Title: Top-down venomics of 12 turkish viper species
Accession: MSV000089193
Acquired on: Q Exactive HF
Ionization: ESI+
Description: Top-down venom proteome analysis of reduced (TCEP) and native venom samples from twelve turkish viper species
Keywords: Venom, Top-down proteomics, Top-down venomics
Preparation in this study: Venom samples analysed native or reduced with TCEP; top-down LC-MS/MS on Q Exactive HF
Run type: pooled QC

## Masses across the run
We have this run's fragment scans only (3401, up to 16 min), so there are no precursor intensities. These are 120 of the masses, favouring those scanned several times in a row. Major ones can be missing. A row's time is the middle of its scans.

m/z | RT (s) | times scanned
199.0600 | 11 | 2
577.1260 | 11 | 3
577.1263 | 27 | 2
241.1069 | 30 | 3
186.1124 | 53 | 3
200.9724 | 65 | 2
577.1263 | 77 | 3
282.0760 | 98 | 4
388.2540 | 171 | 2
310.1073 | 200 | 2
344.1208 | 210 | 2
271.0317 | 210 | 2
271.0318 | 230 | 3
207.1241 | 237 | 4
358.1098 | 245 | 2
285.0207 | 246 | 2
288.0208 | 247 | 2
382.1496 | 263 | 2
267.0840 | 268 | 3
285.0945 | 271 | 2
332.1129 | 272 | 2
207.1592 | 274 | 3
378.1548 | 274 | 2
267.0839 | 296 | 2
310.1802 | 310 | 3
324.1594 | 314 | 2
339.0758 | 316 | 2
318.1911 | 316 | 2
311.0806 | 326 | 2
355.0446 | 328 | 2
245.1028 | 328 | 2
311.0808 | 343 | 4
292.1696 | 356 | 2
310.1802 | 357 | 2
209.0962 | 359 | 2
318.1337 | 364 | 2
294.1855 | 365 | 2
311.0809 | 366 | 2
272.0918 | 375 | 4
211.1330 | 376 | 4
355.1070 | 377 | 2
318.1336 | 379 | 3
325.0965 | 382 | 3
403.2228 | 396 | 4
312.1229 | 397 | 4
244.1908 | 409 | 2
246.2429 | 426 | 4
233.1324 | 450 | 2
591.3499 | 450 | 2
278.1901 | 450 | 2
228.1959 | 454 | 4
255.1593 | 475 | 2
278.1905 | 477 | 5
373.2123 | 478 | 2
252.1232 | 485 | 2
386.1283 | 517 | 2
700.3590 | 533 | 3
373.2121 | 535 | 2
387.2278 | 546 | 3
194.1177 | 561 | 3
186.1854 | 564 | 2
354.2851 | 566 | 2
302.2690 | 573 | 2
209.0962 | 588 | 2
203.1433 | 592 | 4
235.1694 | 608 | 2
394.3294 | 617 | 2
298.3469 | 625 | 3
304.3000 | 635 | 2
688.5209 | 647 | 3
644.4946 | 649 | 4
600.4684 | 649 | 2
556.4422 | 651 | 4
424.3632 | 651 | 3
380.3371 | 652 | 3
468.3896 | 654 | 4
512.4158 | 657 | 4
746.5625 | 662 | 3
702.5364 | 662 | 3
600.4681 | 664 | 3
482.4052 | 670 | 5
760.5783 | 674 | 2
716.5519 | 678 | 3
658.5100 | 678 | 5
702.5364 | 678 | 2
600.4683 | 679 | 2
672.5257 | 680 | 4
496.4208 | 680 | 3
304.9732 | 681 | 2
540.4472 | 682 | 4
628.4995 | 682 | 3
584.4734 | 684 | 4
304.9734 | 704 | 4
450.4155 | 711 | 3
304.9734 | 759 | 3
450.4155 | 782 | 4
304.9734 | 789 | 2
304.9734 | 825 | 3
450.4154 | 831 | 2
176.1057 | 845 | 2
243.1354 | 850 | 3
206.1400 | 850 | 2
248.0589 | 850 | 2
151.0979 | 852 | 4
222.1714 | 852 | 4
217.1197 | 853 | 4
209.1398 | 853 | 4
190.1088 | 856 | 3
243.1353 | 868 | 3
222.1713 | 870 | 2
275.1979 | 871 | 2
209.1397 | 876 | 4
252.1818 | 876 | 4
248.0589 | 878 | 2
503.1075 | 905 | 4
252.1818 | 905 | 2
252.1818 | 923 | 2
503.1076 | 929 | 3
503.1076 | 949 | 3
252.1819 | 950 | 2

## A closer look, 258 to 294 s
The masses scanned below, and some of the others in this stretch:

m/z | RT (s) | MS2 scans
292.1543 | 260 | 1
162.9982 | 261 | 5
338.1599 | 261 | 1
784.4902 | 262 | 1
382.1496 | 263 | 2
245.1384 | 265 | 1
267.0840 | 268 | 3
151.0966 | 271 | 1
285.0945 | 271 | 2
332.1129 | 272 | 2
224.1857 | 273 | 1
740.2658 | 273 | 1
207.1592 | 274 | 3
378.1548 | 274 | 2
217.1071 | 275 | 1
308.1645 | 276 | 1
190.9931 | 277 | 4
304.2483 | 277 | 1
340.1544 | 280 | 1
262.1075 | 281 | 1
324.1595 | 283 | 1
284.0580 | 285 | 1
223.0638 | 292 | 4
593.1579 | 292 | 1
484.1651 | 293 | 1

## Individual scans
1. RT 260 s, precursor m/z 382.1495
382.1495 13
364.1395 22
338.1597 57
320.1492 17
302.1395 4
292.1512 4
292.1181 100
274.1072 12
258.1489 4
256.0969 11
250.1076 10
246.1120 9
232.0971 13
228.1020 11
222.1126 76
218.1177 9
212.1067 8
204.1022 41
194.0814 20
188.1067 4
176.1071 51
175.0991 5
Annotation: Composition C18H24NO8+; not identified further. (p = 0.92).
Annotated peaks:
  176.1071 C11H14NO+
  188.1067 C12H14NO+ (C6H10O7 lost)
  194.0814 C10H12NO3+ (C8H12O5 lost)
  204.1022 C12H14NO2+ (C6H10O6 lost)
  212.1067 C14H14NO+ (C4H10O7 lost)
  218.1177 C13H16NO2+ (C5H8O6 lost)
  222.1126 C12H16NO3+ (C6H8O5 lost)
  228.1020 C14H14NO2+ (C4H10O6 lost)
  232.0971 C13H14NO3+ (C5H10O5 lost)
  246.1120 C14H16NO3+ (C4H8O5 lost)
  250.1076 C13H16NO4+ (C5H8O4 lost)
  256.0969 C15H14NO3+
  258.1489 C16H20NO2+ (C2H4O6 lost)
  274.1072 C15H16NO4+ (C3H8O4 lost)
  292.1181 C15H18NO5+ (C3H6O3 lost)
  302.1395 C17H20NO4+ (CH4O4 lost)
  320.1492 C17H22NO5+ (CH2O3 lost)
  338.1597 C17H24NO6+ (CO2 lost)
  364.1395 C18H22NO7+ (H2O lost)
  382.1495 C18H24NO8+ (precursor)

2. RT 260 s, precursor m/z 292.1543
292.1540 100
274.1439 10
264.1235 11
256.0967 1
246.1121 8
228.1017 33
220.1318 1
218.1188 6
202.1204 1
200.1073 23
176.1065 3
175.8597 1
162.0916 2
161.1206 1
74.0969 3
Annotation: C16H22NO4+; most likely C16H21NO4 as [M+H]+. No structure assigned. (p = 0.95).
Annotated peaks:
  74.0969 C4H12N+
  162.0916 C10H12NO+ (C6H10O3 lost)
  176.1065 C11H14NO+ (C5H8O3 lost)
  200.1073 C13H14NO+ (C3H8O3 lost)
  218.1188 C13H16NO2+ (C3H6O2 lost)
  228.1017 C14H14NO2+
  246.1121 C14H16NO3+ (C2H6O lost)
  264.1235 C14H18NO4+ (C2H4 lost)
  274.1439 C16H20NO3+ (H2O lost)
  292.1540 C16H22NO4+ (precursor)

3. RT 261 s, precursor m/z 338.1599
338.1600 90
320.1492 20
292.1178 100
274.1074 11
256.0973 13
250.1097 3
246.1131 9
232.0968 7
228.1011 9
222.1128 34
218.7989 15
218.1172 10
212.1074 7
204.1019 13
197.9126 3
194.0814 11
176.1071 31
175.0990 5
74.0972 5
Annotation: Composition C17H24NO6+; not identified further. (p = 0.99).
Annotated peaks:
  74.0972 C4H12N+
  176.1071 C11H14NO+ (C6H10O5 lost)
  194.0814 C10H12NO3+ (C7H12O3 lost)
  204.1019 C12H14NO2+ (C5H10O4 lost)
  212.1074 C14H14NO+
  218.1172 C13H16NO2+ (C4H8O4 lost)
  222.1128 C12H16NO3+ (C5H8O3 lost)
  232.0968 C13H14NO3+ (C4H10O3 lost)
  246.1131 C14H16NO3+ (C3H8O3 lost)
  256.0973 C15H14NO3+
  274.1074 C15H16NO4+
  292.1178 C15H18NO5+ (C2H6O lost)
  320.1492 C17H22NO5+ (H2O lost)
  338.1600 C17H24NO6+ (precursor)

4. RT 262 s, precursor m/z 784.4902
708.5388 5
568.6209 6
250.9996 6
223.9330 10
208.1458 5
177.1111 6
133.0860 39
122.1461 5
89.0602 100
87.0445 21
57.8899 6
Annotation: [M+NH4]+ of C34H70O18, probably HO-PEG17-OH, OCCOCCOCCOCCOCCOCCOCCOCCOCCOCCOCCOCCOCCOCCOCCOCCOCCO. (p = 0.85). Class: Organooxygen compounds.
Annotated peaks:
  87.0445 C4H7O2+
  89.0602 C4H9O2+ (*CCOCCO)
  133.0860 C6H13O3+ (*CCOCCOCCO)
Structure candidates for C34H70O18 [M+NH4]+, most likely first:
  HO-PEG17-OH, OCCOCCOCCOCCOCCOCCOCCOCCOCCOCCOCCOCCOCCOCCOCCOCCOCCO (0.85)
  none of these (0.15)

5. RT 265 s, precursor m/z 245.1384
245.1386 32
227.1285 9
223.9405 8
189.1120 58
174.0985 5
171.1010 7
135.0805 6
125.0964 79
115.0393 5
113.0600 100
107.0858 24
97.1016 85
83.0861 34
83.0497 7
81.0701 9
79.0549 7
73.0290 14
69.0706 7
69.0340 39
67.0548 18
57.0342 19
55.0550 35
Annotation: Composition C12H21O5+; not identified further. (p = 1.00).
Annotated peaks:
  55.0550 C4H7+ (C8H14O5 lost)
  57.0342 C3H5O+ (C9H16O4 lost)
  67.0548 C5H7+ (C7H14O5 lost)
  69.0340 C4H5O+ (C8H16O4 lost)
  69.0706 C5H9+ (C7H12O5 lost)
  73.0290 C3H5O2+ (C9H16O3 lost)
  79.0549 C6H7+ (C6H14O5 lost)
  81.0701 C6H9+ (C6H12O5 lost)
  83.0497 C5H7O+ (C7H14O4 lost)
  83.0861 C6H11+ (C6H10O5 lost)
  97.1016 C7H13+ (C5H8O5 lost)
  107.0858 C8H11+ (C4H10O5 lost)
  113.0600 C6H9O2+ (C6H12O3 lost)
  115.0393 C5H7O3+ (C7H14O2 lost)
  125.0964 C8H13O+ (C4H8O4 lost)
  135.0805 C9H11O+
  189.1120 C9H17O4+ (C3H4O lost)
  227.1285 C12H19O4+ (H2O lost)
  245.1386 C12H21O5+ (precursor)

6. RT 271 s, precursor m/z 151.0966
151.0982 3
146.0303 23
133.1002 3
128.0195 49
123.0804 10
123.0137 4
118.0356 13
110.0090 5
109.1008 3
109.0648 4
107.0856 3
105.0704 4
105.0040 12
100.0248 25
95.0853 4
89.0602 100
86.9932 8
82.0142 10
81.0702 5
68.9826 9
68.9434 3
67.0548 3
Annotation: Composition C6H15O4+; not identified further. May be an in-source fragment. Much of the strong signal is not assigned to this ion.

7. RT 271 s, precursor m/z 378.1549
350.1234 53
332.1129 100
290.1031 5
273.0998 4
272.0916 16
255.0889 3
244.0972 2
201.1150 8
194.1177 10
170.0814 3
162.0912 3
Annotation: Ion formula probably C19H24NO7+. (p = 0.75).
Annotated peaks:
  194.1177 C11H16NO2+ (C8H8O5 lost)
  272.0916 C15H14NO4+ (C4H10O3 lost)
  290.1031 C15H16NO5+ (C4H8O2 lost)
  332.1129 C17H18NO6+ (C2H6O lost)
  350.1234 C17H20NO7+ (C2H4 lost)

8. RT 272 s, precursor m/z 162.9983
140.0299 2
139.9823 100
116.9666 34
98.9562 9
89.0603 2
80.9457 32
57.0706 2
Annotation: Likely inorganic or metal-containing ion. (p = 0.80)

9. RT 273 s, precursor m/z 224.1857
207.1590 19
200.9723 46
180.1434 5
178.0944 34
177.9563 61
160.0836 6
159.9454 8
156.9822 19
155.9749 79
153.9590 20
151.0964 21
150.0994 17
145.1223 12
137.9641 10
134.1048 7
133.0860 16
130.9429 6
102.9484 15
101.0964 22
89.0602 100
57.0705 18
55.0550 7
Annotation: [M+NH4]+ of C10H22O4, probably Triethylene glycol monobutyl ether, CCCCOCCOCCOCCO. Much of the strong signal is not assigned to this ion.

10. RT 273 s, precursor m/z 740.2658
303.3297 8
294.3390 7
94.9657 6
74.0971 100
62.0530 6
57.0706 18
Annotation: Low-mass fragments fit 74.0971 C4H12N+, 57.0706 C4H9+. No formula scored well. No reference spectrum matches.

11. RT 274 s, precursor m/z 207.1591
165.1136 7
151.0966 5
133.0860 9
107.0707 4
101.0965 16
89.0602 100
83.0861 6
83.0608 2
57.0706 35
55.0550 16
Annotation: Comes out with scan 9, and together they fit one molecule, C10H22O4, as [M+NH4]+ there and [M+H]+ here. So this ion is probably C10H23O4+.
Annotated peaks:
  55.0550 C4H7+
  57.0706 C4H9+ (C6H14O4 lost)
  83.0861 C6H11+
  89.0602 C4H9O2+ (C6H14O2 lost)
  101.0965 C6H13O+ (C4H10O3 lost)
  133.0860 C6H13O3+ (C4H10O lost)
  151.0966 C6H15O4+ (C4H8 lost)

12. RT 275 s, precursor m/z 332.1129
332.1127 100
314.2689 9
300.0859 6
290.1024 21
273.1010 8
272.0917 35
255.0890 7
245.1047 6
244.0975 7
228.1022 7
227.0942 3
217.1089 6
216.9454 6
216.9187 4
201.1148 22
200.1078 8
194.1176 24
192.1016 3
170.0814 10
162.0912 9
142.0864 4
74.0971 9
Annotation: Ion formula probably C17H18NO6+. (p = 0.78).
Annotated peaks:
  142.0864 C7H12NO2+ (C10H6O4 lost)
  162.0912 C10H12NO+ (C7H6O5 lost)
  170.0814 C8H12NO3+ (C9H6O3 lost)
  192.1016 C11H14NO2+ (C6H4O4 lost)
  200.1078 C13H14NO+ (C4H4O5 lost)
  201.1148 C13H15NO+•
  228.1022 C14H14NO2+ (C3H4O4 lost)
  244.0975 C14H14NO3+ (C3H4O3 lost)
  245.1047 C14H15NO3+•
  255.0890 C15H13NO3+•
  272.0917 C15H14NO4+ (C2H4O2 lost)
  273.1010 C15H15NO4+•
  290.1024 C15H16NO5+ (C2H2O lost)
  300.0859 C16H14NO5+ (CH4O lost)
  332.1127 C17H18NO6+ (precursor)

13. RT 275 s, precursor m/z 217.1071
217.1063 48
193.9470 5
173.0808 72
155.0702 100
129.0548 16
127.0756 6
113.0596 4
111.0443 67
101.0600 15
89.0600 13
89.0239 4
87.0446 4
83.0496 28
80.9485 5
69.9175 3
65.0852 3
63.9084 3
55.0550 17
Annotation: Composition C10H17O5+; not identified further. (p = 0.99).
Annotated peaks:
  55.0550 C4H7+ (C6H10O5 lost)
  83.0496 C5H7O+ (C5H10O4 lost)
  87.0446 C4H7O2+ (C6H10O3 lost)
  89.0600 C4H9O2+ (C6H8O3 lost)
  101.0600 C5H9O2+ (C5H8O3 lost)
  111.0443 C6H7O2+ (C4H10O3 lost)
  113.0596 C6H9O2+ (C4H8O3 lost)
  127.0756 C7H11O2+ (C3H6O3 lost)
  129.0548 C6H9O3+ (C4H8O2 lost)
  155.0702 C8H11O3+ (C2H6O2 lost)
  173.0808 C8H13O4+ (C2H4O lost)
  217.1063 C10H17O5+ (precursor)

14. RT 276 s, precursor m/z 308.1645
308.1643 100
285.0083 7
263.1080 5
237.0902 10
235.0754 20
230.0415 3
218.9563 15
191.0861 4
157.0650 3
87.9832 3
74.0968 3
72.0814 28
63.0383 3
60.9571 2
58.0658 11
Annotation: Composition C20H22NO2+; not identified further. (p = 0.99).
Annotated peaks:
  58.0658 C3H8N+
  72.0814 C4H10N+
  74.0968 C4H12N+
  157.0650 C11H9O+ (C9H13NO lost)
  191.0861 C15H11+ (C5H11NO2 lost)
  235.0754 C16H11O2+ (C4H11N lost)
  263.1080 C18H15O2+ (C2H7N lost)
  308.1643 C20H22NO2+ (precursor)

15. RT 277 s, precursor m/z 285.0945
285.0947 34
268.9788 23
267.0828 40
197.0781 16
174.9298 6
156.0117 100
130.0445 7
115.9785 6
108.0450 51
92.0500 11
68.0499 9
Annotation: Composition C11H18NaO7+; not identified further. This ion alone may not settle the call. Much of the strong signal is not assigned to this ion.

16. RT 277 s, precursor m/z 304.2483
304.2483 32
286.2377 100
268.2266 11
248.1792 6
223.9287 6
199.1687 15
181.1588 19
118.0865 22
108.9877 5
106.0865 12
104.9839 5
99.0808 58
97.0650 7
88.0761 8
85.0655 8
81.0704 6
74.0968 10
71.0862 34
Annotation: Composition C16H34NO4+; not identified further. (p = 0.91).
Annotated peaks:
  71.0862 C5H11+
  74.0968 C4H12N+
  81.0704 C6H9+
  85.0655 C5H9O+
  88.0761 C4H10NO+
  97.0650 C6H9O+
  99.0808 C6H11O+
  106.0865 C4H12NO2+ (C12H22O2 lost)
  118.0865 C5H12NO2+ (C11H22O2 lost)
  199.1687 C12H23O2+ (C4H11NO2 lost)
  268.2266 C16H30NO2+ (2 H2O lost)
  286.2377 C16H32NO3+ (H2O lost)
  304.2483 C16H34NO4+ (precursor)
Structure candidates for C16H30O4 [M+NH4]+, most likely first:
  hexanoyl decaneperoxoate, CCCCCCCCCC(=O)OOC(=O)CCCCC (0.16)
  none of these (0.84)

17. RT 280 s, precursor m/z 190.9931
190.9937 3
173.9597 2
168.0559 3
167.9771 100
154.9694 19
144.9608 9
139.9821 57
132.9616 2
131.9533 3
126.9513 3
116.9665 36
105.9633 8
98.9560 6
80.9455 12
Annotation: Likely inorganic or metal-containing ion. (p = 0.80)

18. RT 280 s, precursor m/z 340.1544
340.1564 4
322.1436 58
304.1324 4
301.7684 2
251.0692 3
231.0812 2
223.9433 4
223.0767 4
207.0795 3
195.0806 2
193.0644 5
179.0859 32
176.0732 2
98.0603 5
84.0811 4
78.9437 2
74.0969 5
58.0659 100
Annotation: Composition C20H22NO4+; not identified further. (p = 0.97).
Annotated peaks:
  58.0659 C3H8N+
  74.0969 C4H12N+
  98.0603 C5H8NO+
  179.0859 C14H11+ (C6H11NO4 lost)
  193.0644 C14H9O+ (C6H13NO3 lost)
  322.1436 C20H20NO3+ (H2O lost)
  340.1564 C20H22NO4+ (precursor)

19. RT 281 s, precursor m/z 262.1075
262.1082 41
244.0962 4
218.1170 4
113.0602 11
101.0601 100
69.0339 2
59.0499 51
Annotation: Composition C14H16NO4+; not identified further. (p = 1.00). Class: Indoles and derivatives.
Annotated peaks:
  59.0499 C3H7O+
  101.0601 C5H9O2+ (C9H7NO2 lost)
  113.0602 C6H9O2+ (C8H7NO2 lost)
  262.1082 C14H16NO4+ (precursor)

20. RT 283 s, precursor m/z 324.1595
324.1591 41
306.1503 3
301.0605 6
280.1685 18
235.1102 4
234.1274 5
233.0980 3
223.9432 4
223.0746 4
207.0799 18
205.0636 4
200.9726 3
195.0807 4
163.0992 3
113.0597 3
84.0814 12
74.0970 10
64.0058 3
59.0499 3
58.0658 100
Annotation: C20H22NO3+; most likely C20H21NO3 as [M+H]+. No structure assigned. (p = 0.74).
Annotated peaks:
  58.0658 C3H8N+
  74.0970 C4H12N+
  84.0814 C5H10N+
  195.0807 C14H11O+ (C6H11NO2 lost)
  207.0799 C15H11O+ (C5H11NO2 lost)
  234.1274 C17H16N+ (C3H6O3 lost)
  324.1591 C20H22NO3+ (precursor)
Structure candidates for C20H21NO3 [M+H]+, most likely first:
  CN(C)CCC=C1c2ccccc2COc2ccc(C(=O)O)cc21 (0.40)
  none of these (0.60)

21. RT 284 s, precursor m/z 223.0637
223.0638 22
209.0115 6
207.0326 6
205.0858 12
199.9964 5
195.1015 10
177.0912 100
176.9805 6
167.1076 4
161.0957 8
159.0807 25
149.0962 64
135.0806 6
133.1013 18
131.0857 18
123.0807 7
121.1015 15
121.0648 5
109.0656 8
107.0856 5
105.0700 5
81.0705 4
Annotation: Low-mass fragments fit 131.0857 C10H11+, 109.0656 C7H9O+, 107.0856 C8H11+, 105.0700 C8H9+. No formula scored well. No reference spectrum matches.

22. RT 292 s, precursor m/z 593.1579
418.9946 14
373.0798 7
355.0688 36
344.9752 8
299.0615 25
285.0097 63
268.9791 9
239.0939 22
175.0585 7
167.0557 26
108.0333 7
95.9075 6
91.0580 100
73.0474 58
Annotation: Likely siloxane background ion. (p = 0.95)

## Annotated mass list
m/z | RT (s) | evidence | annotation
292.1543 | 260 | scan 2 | probably C16H21NO4 [M+H]+
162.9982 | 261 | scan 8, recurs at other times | probably an inorganic or metal-containing ion (perhaps background, or a peak's tail)
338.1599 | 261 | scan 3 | C17H24NO6+
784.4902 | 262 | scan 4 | likely HO-PEG17-OH, C34H70O18 [M+NH4]+, usually a lab contaminant
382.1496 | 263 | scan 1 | C18H24NO8+
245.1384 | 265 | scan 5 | C12H21O5+
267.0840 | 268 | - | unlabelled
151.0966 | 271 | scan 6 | probably C6H15O4+ (the spectrum may be mixed)
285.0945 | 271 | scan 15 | probably C11H18NaO7+ (the spectrum may be mixed)
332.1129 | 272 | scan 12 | tentatively C17H18NO6+
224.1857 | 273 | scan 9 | likely Triethylene glycol monobutyl ether, C10H22O4 [M+NH4]+ (the spectrum may be mixed), usually a lab contaminant
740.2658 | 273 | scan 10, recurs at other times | unlabelled (perhaps background, or a peak's tail)
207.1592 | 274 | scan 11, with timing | probably [M+H]+ of the molecule that gives 224.1857 (likely Triethylene glycol monobutyl ether), usually a lab contaminant
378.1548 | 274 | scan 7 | tentatively C19H24NO7+
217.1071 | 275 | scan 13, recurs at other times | C10H17O5+ (perhaps background, or a peak's tail)
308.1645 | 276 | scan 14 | C20H22NO2+
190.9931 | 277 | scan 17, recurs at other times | probably an inorganic or metal-containing ion (perhaps background, or a peak's tail)
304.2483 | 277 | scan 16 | C16H34NO4+
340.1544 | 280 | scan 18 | C20H22NO4+
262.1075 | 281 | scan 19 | C14H16NO4+
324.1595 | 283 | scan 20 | probably C20H21NO3 [M+H]+
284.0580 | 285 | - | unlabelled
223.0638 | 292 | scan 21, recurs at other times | unlabelled (perhaps background, or a peak's tail)
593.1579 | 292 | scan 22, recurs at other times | probably a siloxane background ion (perhaps background, or a peak's tail)
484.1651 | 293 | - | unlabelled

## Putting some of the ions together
- At 273 s, 2 masses probably come from one molecule, likely Triethylene glycol monobutyl ether (C10H22O4), usually a lab contaminant: 224.1857 [M+NH4]+ and 207.1592 [M+H]+.